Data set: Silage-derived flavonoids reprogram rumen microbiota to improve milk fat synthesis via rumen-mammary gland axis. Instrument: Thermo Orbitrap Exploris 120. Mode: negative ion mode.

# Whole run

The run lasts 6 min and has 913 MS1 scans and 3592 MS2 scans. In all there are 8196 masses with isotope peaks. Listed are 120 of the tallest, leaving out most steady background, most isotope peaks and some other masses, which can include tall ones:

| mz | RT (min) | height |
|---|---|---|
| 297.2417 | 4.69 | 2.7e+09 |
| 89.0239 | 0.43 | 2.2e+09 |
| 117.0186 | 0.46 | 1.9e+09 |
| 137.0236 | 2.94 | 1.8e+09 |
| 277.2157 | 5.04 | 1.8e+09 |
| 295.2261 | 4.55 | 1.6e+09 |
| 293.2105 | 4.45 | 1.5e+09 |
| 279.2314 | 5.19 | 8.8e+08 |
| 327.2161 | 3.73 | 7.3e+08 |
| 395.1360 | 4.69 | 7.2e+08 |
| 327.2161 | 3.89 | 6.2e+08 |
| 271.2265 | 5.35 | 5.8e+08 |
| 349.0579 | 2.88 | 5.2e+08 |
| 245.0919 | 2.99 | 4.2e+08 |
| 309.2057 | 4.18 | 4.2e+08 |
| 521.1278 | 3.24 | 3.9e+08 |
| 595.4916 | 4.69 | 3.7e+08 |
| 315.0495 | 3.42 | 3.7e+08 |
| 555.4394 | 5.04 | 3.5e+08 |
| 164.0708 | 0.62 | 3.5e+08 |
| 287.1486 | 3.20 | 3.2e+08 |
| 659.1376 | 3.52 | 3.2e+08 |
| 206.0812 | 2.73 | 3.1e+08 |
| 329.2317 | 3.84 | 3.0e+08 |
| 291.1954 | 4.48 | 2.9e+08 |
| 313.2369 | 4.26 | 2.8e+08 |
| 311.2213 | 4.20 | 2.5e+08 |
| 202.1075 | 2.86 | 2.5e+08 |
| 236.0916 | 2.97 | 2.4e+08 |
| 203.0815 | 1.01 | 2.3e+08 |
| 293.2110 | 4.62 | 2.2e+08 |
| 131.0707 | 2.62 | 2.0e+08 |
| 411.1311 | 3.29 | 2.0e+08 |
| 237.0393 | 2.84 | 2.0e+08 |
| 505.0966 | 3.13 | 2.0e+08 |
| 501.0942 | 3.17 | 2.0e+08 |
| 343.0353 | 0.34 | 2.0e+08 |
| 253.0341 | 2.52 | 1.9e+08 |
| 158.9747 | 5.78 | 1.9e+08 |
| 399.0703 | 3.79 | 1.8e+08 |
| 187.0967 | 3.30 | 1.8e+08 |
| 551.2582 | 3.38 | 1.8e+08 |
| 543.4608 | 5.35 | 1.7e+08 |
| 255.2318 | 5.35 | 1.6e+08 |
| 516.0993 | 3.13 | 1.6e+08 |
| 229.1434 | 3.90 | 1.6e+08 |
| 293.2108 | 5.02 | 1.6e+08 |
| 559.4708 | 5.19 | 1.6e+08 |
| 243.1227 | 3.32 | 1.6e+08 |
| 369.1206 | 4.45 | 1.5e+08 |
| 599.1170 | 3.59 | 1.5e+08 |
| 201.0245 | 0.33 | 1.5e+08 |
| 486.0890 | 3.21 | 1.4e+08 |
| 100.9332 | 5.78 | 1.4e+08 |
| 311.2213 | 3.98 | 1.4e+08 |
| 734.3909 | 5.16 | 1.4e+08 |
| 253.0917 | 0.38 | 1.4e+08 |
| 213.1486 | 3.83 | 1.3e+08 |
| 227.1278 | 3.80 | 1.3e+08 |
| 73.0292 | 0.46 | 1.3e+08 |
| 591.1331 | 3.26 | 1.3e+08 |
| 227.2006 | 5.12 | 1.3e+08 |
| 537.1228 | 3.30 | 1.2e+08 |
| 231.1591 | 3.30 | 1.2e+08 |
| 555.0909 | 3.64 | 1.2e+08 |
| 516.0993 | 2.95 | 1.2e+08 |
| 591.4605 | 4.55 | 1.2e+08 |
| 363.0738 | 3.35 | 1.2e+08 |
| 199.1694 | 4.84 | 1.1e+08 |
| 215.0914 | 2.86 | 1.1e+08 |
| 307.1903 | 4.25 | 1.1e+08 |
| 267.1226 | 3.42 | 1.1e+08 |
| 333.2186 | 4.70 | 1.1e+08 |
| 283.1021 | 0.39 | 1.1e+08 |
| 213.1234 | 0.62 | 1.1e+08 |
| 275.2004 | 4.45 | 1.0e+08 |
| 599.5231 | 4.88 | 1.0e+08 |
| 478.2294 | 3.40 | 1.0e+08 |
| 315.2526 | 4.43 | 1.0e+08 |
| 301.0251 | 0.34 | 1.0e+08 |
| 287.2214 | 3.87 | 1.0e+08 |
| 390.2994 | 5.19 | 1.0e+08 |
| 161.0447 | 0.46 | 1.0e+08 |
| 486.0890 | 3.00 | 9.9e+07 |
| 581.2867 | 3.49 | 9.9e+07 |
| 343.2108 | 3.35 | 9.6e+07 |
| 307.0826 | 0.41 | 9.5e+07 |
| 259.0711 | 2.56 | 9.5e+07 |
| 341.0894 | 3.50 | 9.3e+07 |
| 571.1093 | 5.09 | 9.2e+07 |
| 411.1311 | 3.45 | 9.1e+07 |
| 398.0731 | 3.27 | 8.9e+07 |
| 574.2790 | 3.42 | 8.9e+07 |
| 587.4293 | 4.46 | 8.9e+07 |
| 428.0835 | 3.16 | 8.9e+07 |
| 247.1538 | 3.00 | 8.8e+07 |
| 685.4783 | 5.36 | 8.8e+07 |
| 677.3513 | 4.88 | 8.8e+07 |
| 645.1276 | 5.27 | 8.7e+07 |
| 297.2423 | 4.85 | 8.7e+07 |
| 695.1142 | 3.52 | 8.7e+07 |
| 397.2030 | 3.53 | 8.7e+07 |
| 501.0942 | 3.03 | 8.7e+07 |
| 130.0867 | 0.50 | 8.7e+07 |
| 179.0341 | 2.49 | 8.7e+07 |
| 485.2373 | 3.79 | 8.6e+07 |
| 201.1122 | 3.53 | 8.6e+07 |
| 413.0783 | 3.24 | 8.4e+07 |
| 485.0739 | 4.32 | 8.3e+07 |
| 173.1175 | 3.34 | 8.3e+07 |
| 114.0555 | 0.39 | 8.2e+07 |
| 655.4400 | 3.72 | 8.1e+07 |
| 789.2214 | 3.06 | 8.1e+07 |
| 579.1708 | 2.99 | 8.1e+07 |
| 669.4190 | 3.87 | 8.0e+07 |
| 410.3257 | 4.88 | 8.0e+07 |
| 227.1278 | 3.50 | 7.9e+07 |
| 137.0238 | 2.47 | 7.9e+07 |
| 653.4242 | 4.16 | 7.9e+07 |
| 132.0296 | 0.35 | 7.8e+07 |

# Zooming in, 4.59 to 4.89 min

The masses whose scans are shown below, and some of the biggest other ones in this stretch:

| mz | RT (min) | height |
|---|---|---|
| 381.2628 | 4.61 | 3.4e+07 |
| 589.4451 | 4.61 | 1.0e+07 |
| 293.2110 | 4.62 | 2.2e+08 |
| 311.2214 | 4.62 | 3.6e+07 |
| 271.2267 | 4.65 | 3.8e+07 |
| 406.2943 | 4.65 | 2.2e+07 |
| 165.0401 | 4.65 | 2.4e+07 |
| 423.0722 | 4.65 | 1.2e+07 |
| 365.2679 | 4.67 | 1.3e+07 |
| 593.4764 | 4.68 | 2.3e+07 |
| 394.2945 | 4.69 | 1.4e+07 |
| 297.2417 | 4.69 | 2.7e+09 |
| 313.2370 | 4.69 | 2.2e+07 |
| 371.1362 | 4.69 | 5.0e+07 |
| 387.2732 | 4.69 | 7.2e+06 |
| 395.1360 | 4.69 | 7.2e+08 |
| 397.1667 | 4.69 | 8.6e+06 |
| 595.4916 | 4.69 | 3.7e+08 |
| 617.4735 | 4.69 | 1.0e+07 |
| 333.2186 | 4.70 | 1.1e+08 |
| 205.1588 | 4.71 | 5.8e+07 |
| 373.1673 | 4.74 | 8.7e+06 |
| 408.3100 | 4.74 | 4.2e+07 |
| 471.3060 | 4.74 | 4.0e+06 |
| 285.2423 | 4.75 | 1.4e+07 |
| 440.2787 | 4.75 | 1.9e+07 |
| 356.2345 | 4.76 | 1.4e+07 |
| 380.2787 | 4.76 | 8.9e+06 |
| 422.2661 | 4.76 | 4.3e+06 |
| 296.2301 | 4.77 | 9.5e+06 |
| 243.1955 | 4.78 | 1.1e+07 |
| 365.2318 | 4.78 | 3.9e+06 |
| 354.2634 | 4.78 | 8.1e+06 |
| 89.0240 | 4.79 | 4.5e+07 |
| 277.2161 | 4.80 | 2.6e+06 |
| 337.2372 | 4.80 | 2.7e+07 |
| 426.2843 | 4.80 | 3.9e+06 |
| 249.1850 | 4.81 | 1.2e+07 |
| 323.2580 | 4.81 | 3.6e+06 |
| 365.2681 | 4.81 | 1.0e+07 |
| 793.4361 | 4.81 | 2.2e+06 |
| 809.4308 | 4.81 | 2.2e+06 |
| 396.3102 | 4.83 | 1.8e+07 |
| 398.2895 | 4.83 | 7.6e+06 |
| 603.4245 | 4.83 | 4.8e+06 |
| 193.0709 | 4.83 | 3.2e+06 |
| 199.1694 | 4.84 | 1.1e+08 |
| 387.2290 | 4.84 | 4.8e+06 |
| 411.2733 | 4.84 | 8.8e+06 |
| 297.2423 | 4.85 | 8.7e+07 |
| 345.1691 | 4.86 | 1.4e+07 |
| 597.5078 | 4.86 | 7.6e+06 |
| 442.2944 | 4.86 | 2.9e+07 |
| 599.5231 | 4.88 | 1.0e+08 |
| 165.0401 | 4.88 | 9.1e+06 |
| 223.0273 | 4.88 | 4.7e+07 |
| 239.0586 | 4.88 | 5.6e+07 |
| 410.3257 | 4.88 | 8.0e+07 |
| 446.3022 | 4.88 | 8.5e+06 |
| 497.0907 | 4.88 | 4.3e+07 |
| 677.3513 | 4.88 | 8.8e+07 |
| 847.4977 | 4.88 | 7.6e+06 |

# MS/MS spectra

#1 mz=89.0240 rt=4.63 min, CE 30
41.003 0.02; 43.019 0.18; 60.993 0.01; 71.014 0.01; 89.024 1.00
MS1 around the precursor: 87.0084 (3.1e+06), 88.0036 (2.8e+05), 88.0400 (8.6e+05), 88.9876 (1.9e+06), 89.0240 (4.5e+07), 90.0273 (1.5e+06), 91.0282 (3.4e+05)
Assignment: Ion formula C3H5O3-; adduct and structure open. Estimated probability 1.00.
Annotated peaks:
  41.003 C2HO- loss of CH4O2
  43.019 C2H3O- loss of CH2O2
  60.993 CHO3- loss of C2H4
  71.014 C3H3O2- loss of H2O
  89.024 C3H5O3- precursor

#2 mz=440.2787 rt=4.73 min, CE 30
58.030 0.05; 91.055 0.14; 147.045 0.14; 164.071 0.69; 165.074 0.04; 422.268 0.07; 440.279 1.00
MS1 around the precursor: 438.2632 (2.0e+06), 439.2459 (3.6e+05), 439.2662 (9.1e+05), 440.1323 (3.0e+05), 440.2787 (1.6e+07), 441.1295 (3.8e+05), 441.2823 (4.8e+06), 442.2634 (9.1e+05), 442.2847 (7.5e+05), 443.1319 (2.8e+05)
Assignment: Ion C27H38NO4-, likely [M-H]- of C27H39NO4; structure open. Estimated probability 0.99. Likely class: Carboxylic acids and derivatives.
Annotated peaks:
  58.030 C2H4NO-
  91.055 C7H7-
  147.045 C9H7O2-
  164.071 C9H10NO2-
  422.268 C27H36NO3- loss of H2O
  440.279 C27H38NO4- precursor

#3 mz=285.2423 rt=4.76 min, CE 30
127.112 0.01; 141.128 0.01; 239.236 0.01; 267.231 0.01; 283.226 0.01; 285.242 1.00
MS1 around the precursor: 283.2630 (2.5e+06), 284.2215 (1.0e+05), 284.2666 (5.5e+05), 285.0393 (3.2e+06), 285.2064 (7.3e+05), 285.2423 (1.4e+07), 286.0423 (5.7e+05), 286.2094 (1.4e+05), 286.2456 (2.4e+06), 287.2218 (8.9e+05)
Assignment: Ion formula C17H33O3-; adduct and structure open. Estimated probability 1.00. Likely class: Fatty Acyls.
Annotated peaks:
  127.112 C8H15O- loss of C9H18O2
  141.128 C9H17O- loss of C8H16O2
  239.236 C16H31O- loss of CH2O2
  267.231 C17H31O2- loss of H2O
  285.242 C17H33O3- precursor

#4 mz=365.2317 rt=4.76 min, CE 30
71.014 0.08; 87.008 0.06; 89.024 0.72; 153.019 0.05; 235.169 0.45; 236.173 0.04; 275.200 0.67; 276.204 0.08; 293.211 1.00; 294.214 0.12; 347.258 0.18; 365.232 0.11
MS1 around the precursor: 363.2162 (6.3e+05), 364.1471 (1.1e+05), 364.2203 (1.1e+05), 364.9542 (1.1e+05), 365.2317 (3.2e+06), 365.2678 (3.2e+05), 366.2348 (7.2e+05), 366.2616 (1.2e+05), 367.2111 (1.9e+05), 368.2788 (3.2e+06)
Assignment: Ion formula C21H33O5-; adduct and structure open. Estimated probability 1.00. Likely class: Fatty Acyls.
Annotated peaks:
  71.014 C3H3O2-
  87.008 C3H3O3-
  89.024 C3H5O3-
  153.019 C7H5O4-
  235.169 C15H23O2- loss of C6H10O3
  275.200 C18H27O2- loss of C3H6O3
  293.211 C18H29O3- loss of C3H4O2
  365.232 C21H33O5- precursor

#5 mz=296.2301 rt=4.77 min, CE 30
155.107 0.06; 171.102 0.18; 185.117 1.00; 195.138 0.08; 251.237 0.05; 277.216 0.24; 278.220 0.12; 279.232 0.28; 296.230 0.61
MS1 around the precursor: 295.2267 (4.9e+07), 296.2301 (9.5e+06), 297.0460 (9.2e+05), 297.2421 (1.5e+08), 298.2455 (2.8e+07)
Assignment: A weak lead: FA 18:2;O, C18H32O3, [M-H]-. What was isolated is the M+1 isotope of that ion. Estimated probability 0.54.

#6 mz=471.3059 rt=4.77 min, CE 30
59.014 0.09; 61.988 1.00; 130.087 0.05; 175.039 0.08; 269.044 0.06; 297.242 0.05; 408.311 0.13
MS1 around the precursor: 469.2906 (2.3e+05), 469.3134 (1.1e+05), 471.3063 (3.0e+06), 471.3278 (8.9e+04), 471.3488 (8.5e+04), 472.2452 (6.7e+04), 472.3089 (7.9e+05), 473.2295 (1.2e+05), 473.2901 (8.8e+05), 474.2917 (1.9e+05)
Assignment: Ion formula probably C24H43N2O7-. Another ion of the same compound would help confirm this. Estimated probability 0.72.
Annotated peaks:
  59.014 C2H3O2-
  130.087 C6H12NO2-
  175.039 C10H7O3-
  297.242 C18H33O3- loss of C6H10N2O4

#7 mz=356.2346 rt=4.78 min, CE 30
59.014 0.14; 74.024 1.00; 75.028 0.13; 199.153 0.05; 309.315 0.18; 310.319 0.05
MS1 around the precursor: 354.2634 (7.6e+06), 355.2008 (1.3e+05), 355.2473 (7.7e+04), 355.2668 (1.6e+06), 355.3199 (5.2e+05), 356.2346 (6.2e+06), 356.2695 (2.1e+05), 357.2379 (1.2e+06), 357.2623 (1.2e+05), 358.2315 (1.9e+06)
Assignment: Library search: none. Tentative formulas, best first: C20H35ClNO2-, score 0.36. Fragments with one fitting formula: 74.024 C2H4NO2-, 59.014 C2H3O2-. Commonly read as 74.024 (glycinate), though other structures fit.

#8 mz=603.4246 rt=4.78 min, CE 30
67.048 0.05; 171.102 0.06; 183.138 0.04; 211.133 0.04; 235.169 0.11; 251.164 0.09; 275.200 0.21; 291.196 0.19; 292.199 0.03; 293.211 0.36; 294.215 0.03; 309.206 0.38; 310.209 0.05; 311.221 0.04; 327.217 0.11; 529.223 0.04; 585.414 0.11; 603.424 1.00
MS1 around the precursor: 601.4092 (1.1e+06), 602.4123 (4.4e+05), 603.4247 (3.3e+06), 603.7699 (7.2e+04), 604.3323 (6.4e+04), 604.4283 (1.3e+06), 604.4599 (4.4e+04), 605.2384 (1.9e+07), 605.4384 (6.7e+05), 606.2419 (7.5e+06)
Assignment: Ion formula C36H59O7-; adduct and structure open. Estimated probability 0.93.
Annotated peaks:
  171.102 C9H15O3-
  183.138 C11H19O2-
  211.133 C12H19O3-
  235.169 C15H23O2-
  251.164 C15H23O3-
  275.200 C18H27O2-
  291.196 C18H27O3-
  293.211 C18H29O3-
  309.206 C18H29O4-
  311.221 C18H31O4-
  327.217 C18H31O5-
  585.414 C36H57O6- loss of H2O
  603.424 C36H59O7- precursor

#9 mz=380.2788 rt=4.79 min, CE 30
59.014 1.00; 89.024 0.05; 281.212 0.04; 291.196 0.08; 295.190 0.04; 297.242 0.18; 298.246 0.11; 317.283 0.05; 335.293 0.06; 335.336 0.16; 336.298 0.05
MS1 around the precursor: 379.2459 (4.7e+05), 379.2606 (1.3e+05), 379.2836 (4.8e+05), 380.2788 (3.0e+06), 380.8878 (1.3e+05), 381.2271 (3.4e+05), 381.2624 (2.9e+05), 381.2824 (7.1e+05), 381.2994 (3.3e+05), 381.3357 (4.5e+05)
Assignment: Ion formula probably C22H38NO4-. Estimated probability 0.81.
Annotated peaks:
  59.014 C2H3O2-
  89.024 C3H5O3-
  281.212 C17H29O3- loss of C5H9NO
  291.196 C18H27O3- loss of C4H11NO
  295.190 C17H27O4- loss of C5H11N
  297.242 C18H33O3- loss of C4H5NO

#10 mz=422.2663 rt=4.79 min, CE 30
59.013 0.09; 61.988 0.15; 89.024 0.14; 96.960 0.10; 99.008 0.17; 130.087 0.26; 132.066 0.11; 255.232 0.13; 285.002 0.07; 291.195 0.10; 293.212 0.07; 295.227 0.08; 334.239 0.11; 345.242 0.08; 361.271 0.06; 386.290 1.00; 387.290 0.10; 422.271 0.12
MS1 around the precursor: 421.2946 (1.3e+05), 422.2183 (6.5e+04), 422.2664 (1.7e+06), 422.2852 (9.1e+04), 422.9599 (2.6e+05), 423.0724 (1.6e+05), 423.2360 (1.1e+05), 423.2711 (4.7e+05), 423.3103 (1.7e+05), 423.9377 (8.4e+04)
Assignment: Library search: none. Tentative formulas, best first: C21H41ClNO5-, score 0.12. Neutral losses: HCl to 386.290. Fragments with one fitting formula: 132.066 C5H10NO3-, 130.087 C6H12NO2-, 99.008 C4H3O3-, 89.024 C3H5O3-, 59.013 C2H3O2-.

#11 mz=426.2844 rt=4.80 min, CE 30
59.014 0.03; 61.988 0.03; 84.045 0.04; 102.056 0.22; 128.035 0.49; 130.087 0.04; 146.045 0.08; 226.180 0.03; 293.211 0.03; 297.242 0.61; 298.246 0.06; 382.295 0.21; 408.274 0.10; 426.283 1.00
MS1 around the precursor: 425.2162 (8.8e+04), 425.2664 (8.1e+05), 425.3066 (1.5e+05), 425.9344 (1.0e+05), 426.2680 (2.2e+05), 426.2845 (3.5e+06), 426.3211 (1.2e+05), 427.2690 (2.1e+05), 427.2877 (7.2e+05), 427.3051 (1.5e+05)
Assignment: Ion formula C23H40NO6-; adduct and structure open. Estimated probability 1.00. Likely class: Carboxylic acids and derivatives.
Annotated peaks:
  59.014 C2H3O2-
  84.045 C4H6NO-
  102.056 C4H8NO2-
  128.035 C5H6NO3-
  130.087 C6H12NO2-
  146.045 C5H8NO4-
  226.180 C13H24NO2-
  293.211 C18H29O3- loss of C5H11NO3
  297.242 C18H33O3- loss of C5H7NO3
  382.295 C22H40NO4- loss of CO2
  408.274 C23H38NO5- loss of H2O
  426.283 C23H40NO6- precursor

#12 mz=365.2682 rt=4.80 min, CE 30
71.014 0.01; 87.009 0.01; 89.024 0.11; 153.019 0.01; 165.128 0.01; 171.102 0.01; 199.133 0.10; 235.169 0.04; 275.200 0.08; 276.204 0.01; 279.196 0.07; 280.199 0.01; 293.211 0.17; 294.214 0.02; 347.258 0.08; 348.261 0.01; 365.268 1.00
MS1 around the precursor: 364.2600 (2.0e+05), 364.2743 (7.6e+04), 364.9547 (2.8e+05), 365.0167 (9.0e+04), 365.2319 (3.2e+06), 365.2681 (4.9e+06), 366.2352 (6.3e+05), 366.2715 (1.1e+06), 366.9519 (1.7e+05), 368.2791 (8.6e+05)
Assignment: Ion C22H37O4-, likely [M-H]- of C22H38O4; structure open. Estimated probability 0.94.
Annotated peaks:
  71.014 C3H3O2-
  87.009 C3H3O3-
  89.024 C3H5O3-
  153.019 C7H5O4-
  165.128 C11H17O-
  171.102 C9H15O3- loss of C13H22O
  199.133 C11H19O3- loss of C11H18O
  235.169 C15H23O2- loss of C7H14O2
  275.200 C18H27O2- loss of C4H10O2
  279.196 C17H27O3- loss of C5H10O
  293.211 C18H29O3- loss of C4H8O
  347.258 C22H35O3- loss of H2O
  365.268 C22H37O4- precursor

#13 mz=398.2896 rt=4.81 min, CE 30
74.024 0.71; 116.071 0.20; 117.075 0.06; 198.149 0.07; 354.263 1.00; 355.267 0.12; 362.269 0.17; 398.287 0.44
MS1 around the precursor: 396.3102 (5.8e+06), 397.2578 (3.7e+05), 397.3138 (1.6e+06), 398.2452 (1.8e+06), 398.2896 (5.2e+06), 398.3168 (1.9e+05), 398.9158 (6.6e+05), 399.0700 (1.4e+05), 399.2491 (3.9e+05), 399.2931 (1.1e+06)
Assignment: Ion C22H40NO5-, likely [M-H]- of C22H41NO5; structure open. Estimated probability 0.99. Likely class: Carboxylic acids and derivatives.
Annotated peaks:
  74.024 C2H4NO2-
  116.071 C5H10NO2-
  198.149 C11H20NO2-
  354.263 C20H36NO4- loss of C2H4O
  362.269 C22H36NO3- loss of 2 H2O
  398.287 C22H40NO5- precursor

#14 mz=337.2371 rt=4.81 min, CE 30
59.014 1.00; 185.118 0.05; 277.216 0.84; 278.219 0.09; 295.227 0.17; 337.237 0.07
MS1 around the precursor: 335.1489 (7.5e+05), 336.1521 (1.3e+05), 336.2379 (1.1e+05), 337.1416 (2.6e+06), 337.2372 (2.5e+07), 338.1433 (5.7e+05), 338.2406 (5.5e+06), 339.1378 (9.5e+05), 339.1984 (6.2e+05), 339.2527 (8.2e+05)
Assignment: Ion formula C20H33O4-; adduct and structure open. Estimated probability 1.00.
Annotated peaks:
  59.014 C2H3O2-
  185.118 C10H17O3- loss of C10H16O
  277.216 C18H29O2- loss of C2H4O2
  295.227 C18H31O3- loss of C2H2O
  337.237 C20H33O4- precursor

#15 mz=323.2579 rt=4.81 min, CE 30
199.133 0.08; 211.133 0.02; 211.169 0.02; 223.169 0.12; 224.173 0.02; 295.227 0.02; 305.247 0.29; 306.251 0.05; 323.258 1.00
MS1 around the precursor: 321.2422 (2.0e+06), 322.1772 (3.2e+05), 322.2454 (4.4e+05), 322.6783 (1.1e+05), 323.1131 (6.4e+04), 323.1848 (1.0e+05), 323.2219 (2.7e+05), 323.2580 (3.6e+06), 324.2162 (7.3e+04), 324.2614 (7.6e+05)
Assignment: A weak lead: FA 20:2;O, C20H36O3, [M-H]-. Estimated probability 0.67.
Annotated peaks:
  199.133 C11H19O3- loss of C9H16
  211.133 C12H19O3- loss of C8H16
  211.169 C13H23O2- loss of C7H12O
  223.169 C14H23O2- loss of C6H12O
  295.227 C18H31O3- loss of C2H4
  305.247 C20H33O2- loss of H2O
  323.258 C20H35O3- precursor

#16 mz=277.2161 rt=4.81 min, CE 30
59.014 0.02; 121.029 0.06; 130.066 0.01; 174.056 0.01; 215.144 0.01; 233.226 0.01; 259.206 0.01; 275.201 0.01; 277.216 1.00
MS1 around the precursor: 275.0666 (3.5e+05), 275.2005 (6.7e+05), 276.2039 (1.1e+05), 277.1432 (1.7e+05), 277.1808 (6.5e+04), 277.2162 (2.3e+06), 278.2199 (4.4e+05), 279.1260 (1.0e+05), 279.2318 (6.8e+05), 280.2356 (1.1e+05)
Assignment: Appears at about the same time as scan 14, whose fragments include this mass, so it may be a piece broken off in the ion source. From this scan alone: Ion formula C18H29O2-; adduct and structure open. Estimated probability 1.00. Likely class: Fatty Acyls.
Annotated peaks:
  59.014 C2H3O2-
  121.029 C7H5O2- loss of C11H24
  233.226 C17H29- loss of CO2
  259.206 C18H27O- loss of H2O
  277.216 C18H29O2- precursor

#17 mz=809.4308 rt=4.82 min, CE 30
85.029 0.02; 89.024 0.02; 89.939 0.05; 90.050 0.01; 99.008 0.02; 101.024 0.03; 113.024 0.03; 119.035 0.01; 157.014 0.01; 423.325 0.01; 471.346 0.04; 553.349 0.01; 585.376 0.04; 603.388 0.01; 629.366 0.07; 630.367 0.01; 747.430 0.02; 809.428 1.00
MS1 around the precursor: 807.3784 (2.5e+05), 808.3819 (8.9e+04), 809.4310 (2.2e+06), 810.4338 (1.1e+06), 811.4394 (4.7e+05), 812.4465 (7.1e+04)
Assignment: [M-H]- of C42H66O15; probably Spinasaponin B, CC1(C)CCC2(C(=O)O)CCC3(C)C(=CCC4C5(C)CCC(OC6OC(C(=O)O)C(O)C(OC7OC(CO)C(O)C(O)C7O)C6O)C(C)(CO)C5CCC43C)C2C1 or a near isomer. Estimated probability 0.83.
Annotated peaks:
  85.029 C4H5O2-
  89.024 C3H5O3-
  99.008 C4H3O3-
  101.024 C4H5O3-
  113.024 C5H5O3-
  119.035 C4H7O4-
  157.014 C6H5O5-
  423.325 C29H43O2-
  471.346 C30H47O4-
  585.376 C35H53O7-
  603.388 C35H55O8-
  629.366 C36H53O9- loss of C6H12O6
  747.430 C41H63O12- loss of CH2O3
  809.428 C42H65O15- precursor

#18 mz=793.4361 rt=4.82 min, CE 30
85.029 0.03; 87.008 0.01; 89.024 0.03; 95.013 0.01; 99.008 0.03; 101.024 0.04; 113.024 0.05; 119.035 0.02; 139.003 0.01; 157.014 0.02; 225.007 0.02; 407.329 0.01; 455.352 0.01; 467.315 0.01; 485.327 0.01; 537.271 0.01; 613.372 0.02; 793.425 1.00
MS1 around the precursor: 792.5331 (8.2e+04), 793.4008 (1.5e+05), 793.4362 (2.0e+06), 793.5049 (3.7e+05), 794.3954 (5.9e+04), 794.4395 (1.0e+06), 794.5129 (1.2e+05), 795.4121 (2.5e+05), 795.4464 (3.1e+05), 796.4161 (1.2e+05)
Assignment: [M-H]- of C42H66O14; probably CC1(C)CCC2(C(=O)O)CCC3(C)C(=CCC4C5(C)CCC(OC6OC(C(=O)O)C(O)C(OC7OC(CO)C(O)C(O)C7O)C6O)C(C)(C)C5CCC43C)C2C1 or a near isomer. Estimated probability 0.82.
Annotated peaks:
  85.029 C4H5O2-
  87.008 C3H3O3-
  89.024 C3H5O3-
  95.013 C5H3O2-
  99.008 C4H3O3-
  101.024 C4H5O3-
  113.024 C5H5O3-
  119.035 C4H7O4-
  157.014 C6H5O5-
  455.352 C30H47O3-
  467.315 C30H43O4-
  613.372 C36H53O8- loss of C6H12O6

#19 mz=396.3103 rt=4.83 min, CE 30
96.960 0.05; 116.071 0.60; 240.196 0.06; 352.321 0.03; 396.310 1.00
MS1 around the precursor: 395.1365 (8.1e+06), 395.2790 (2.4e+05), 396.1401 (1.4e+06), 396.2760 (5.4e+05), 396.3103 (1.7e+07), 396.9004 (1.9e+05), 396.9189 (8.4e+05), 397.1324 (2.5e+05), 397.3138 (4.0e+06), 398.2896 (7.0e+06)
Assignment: Ion C23H42NO4-, likely [M-H]- of C23H43NO4; structure open. Estimated probability 0.99. Likely class: Carboxylic acids and derivatives.
Annotated peaks:
  116.071 C5H10NO2-
  240.196 C14H26NO2- loss of C9H16O2
  352.321 C22H42NO2- loss of CO2
  396.310 C23H42NO4- precursor

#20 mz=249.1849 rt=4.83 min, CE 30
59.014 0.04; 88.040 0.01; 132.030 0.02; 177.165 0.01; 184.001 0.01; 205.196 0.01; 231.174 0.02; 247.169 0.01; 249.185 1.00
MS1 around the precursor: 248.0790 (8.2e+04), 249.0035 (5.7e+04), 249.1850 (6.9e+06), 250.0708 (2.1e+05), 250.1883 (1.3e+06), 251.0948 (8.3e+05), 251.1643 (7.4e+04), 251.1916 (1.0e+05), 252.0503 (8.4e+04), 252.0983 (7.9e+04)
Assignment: Ion formula C16H25O2-; adduct and structure open. Estimated probability 1.00. Likely class: Fatty Acyls. Possibly formed in the source.
Annotated peaks:
  59.014 C2H3O2- loss of C14H22
  177.165 C13H21- loss of C3H4O2
  205.196 C15H25- loss of CO2
  231.174 C16H23O- loss of H2O
  249.185 C16H25O2- precursor

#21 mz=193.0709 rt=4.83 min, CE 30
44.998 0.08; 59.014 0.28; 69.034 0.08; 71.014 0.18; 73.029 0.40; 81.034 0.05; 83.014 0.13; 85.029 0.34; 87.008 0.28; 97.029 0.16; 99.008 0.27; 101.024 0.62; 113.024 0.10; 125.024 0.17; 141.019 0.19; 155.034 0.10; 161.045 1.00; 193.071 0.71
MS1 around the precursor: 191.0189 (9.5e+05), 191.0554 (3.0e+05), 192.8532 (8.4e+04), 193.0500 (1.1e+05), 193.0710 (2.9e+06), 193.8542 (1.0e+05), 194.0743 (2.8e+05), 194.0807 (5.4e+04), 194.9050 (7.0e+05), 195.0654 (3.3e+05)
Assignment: Formula C7H14O6, ion [M-H]-. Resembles Quebrachitol (C1(OC)C(O)C(O)C(O)C(O)C1O) but not peak for peak; possibly an isomer. (Organic oxygen compounds / Organooxygen compounds).
Annotated peaks:
  59.014 C2H3O2- loss of C5H10O4
  69.034 C4H5O- loss of C3H8O5
  71.014 C3H3O2- loss of C4H10O4
  73.029 C3H5O2- loss of C4H8O4
  81.034 C5H5O-
  83.014 C4H3O2-
  85.029 C4H5O2- loss of C3H8O4
  87.008 C3H3O3- loss of C4H10O3
  97.029 C5H5O2-
  99.008 C4H3O3-
  101.024 C4H5O3- loss of C3H8O3
  113.024 C5H5O3-
  125.024 C6H5O3-
  141.019 C6H5O4-
  161.045 C6H9O5- loss of CH4O
  193.071 C7H13O6- precursor

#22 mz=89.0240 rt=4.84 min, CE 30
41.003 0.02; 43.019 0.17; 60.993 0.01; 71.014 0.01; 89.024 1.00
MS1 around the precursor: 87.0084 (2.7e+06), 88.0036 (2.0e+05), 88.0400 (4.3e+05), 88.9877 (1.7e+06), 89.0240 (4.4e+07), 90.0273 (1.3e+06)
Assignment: Ion formula C3H5O3-; adduct and structure open. Estimated probability 1.00.
Annotated peaks:
  41.003 C2HO- loss of CH4O2
  43.019 C2H3O- loss of CH2O2
  60.993 CHO3- loss of C2H4
  71.014 C3H3O2- loss of H2O
  89.024 C3H5O3- precursor

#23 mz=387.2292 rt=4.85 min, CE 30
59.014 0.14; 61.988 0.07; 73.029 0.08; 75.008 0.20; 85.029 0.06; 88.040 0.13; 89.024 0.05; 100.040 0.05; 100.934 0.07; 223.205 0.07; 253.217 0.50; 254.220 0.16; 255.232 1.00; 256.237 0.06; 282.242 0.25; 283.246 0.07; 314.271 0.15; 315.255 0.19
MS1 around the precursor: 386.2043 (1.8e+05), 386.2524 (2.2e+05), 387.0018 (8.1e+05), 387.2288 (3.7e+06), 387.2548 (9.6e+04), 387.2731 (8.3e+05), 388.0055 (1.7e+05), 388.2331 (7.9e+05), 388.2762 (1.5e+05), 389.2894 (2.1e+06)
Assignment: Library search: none. Tentative formulas, best first: C20H36O5P-, score 0.16. Fragments with one fitting formula: 88.040 C3H6NO2-, 85.029 C4H5O2-, 75.008 C2H3O3-, 73.029 C3H5O2-, 59.014 C2H3O2-.

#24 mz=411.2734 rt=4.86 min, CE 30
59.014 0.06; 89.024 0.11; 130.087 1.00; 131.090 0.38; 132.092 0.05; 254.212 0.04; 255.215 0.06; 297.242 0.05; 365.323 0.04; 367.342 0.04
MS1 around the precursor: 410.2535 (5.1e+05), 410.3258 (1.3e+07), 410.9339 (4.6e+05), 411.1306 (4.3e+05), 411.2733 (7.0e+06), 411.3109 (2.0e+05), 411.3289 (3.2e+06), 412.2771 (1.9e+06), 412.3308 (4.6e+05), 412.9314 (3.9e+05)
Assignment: Ion formula probably C23H39O6-.

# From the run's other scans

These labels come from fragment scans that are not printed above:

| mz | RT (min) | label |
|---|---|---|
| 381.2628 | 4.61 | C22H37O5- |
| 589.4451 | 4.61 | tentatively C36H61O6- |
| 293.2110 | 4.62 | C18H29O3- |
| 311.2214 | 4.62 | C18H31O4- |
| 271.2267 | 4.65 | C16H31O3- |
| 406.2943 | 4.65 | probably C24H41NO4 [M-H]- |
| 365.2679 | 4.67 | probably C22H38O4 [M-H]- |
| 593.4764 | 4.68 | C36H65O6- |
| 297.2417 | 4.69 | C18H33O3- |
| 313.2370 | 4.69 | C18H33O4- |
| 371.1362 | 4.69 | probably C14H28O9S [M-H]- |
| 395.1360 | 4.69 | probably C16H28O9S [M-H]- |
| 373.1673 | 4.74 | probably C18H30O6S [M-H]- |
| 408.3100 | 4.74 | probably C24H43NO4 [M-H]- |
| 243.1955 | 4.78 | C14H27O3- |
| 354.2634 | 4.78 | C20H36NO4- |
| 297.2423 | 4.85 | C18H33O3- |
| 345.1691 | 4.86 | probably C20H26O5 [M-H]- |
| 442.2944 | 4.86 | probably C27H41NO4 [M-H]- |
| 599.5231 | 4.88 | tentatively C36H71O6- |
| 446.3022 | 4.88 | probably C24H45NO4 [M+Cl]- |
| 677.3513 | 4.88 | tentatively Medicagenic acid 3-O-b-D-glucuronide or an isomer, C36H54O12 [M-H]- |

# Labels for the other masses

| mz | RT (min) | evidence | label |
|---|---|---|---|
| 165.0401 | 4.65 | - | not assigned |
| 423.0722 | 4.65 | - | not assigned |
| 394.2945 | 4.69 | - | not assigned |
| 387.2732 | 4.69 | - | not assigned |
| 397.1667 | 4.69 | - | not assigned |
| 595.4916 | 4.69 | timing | probably [2M-H]- of the molecule that gives 297.2417 (C18H34O3) |
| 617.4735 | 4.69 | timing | probably [2M+Na-2H]- of the molecule that gives 297.2417 (C18H34O3) |
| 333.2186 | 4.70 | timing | probably [M+Cl]- of the molecule that gives 297.2417 (C18H34O3) |
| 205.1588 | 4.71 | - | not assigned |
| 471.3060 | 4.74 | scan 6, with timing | probably [M+NO3]- of the molecule that gives 408.3100 (C24H43NO4) |
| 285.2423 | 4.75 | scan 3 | C17H33O3- |
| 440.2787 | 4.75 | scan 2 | probably C27H39NO4 [M-H]- |
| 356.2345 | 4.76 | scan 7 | not assigned |
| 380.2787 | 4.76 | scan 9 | tentatively C22H38NO4- |
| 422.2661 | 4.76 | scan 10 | not assigned |
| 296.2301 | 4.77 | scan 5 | perhaps an isotope peak of C18H31O3- |
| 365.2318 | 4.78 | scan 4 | C21H33O5- |
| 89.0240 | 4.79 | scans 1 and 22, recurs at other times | C3H5O3- (perhaps background, or a peak's tail) |
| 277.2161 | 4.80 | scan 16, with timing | C18H29O2-, probably an in-source fragment of the molecule that gives 337.2372 (C20H33O4-) |
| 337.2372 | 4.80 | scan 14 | C20H33O4- |
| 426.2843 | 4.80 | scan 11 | C23H40NO6- |
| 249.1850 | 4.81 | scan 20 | C16H25O2- |
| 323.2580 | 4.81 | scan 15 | tentatively FA 20:2;O, C20H36O3 [M-H]- |
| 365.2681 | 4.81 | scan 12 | probably C22H38O4 [M-H]- |
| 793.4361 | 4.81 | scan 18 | likely CC1(C)CCC2(C(=O)O)CCC3(C)C(=CCC4C5(C)CCC(OC6OC(C(=O)O)C(O)C(OC7OC(CO)C(O)C(O)C7O)C6O)C(C)(C)C5CCC43C)C2C1 or an isomer, C42H66O14 [M-H]- |
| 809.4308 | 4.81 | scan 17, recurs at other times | likely Spinasaponin B or an isomer, C42H66O15 [M-H]- (perhaps background, or a peak's tail) |
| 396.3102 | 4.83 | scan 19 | probably C23H43NO4 [M-H]- |
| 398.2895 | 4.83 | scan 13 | probably C22H41NO5 [M-H]- |
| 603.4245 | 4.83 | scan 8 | C36H59O7- |
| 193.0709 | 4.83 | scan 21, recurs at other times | tentatively Quebrachitol or an isomer, C7H14O6 [M-H]- (perhaps background, or a peak's tail) |
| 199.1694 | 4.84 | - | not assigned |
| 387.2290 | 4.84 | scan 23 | not assigned |
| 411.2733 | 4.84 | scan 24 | tentatively C23H39O6- |
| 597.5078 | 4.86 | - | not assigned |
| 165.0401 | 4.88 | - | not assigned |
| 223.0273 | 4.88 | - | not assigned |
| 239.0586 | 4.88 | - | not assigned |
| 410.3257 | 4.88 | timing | probably [M-H]- of the molecule that gives 446.3022 (C24H45NO4) |
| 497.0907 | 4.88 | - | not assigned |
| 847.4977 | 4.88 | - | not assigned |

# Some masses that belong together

- At 4.69 min, 4 masses probably come from one molecule, C18H34O3: 297.2417 [M-H]-, 333.2186 [M+Cl]-, 595.4916 [2M-H]- and 617.4735 [2M+Na-2H]-.
- At 4.74 min, 2 masses probably come from one molecule, C24H43NO4: 408.3100 [M-H]- and 471.3060 [M+NO3]-.
- At 4.88 min, 2 masses probably come from one molecule, C24H45NO4: 446.3022 [M+Cl]- and 410.3257 [M-H]-.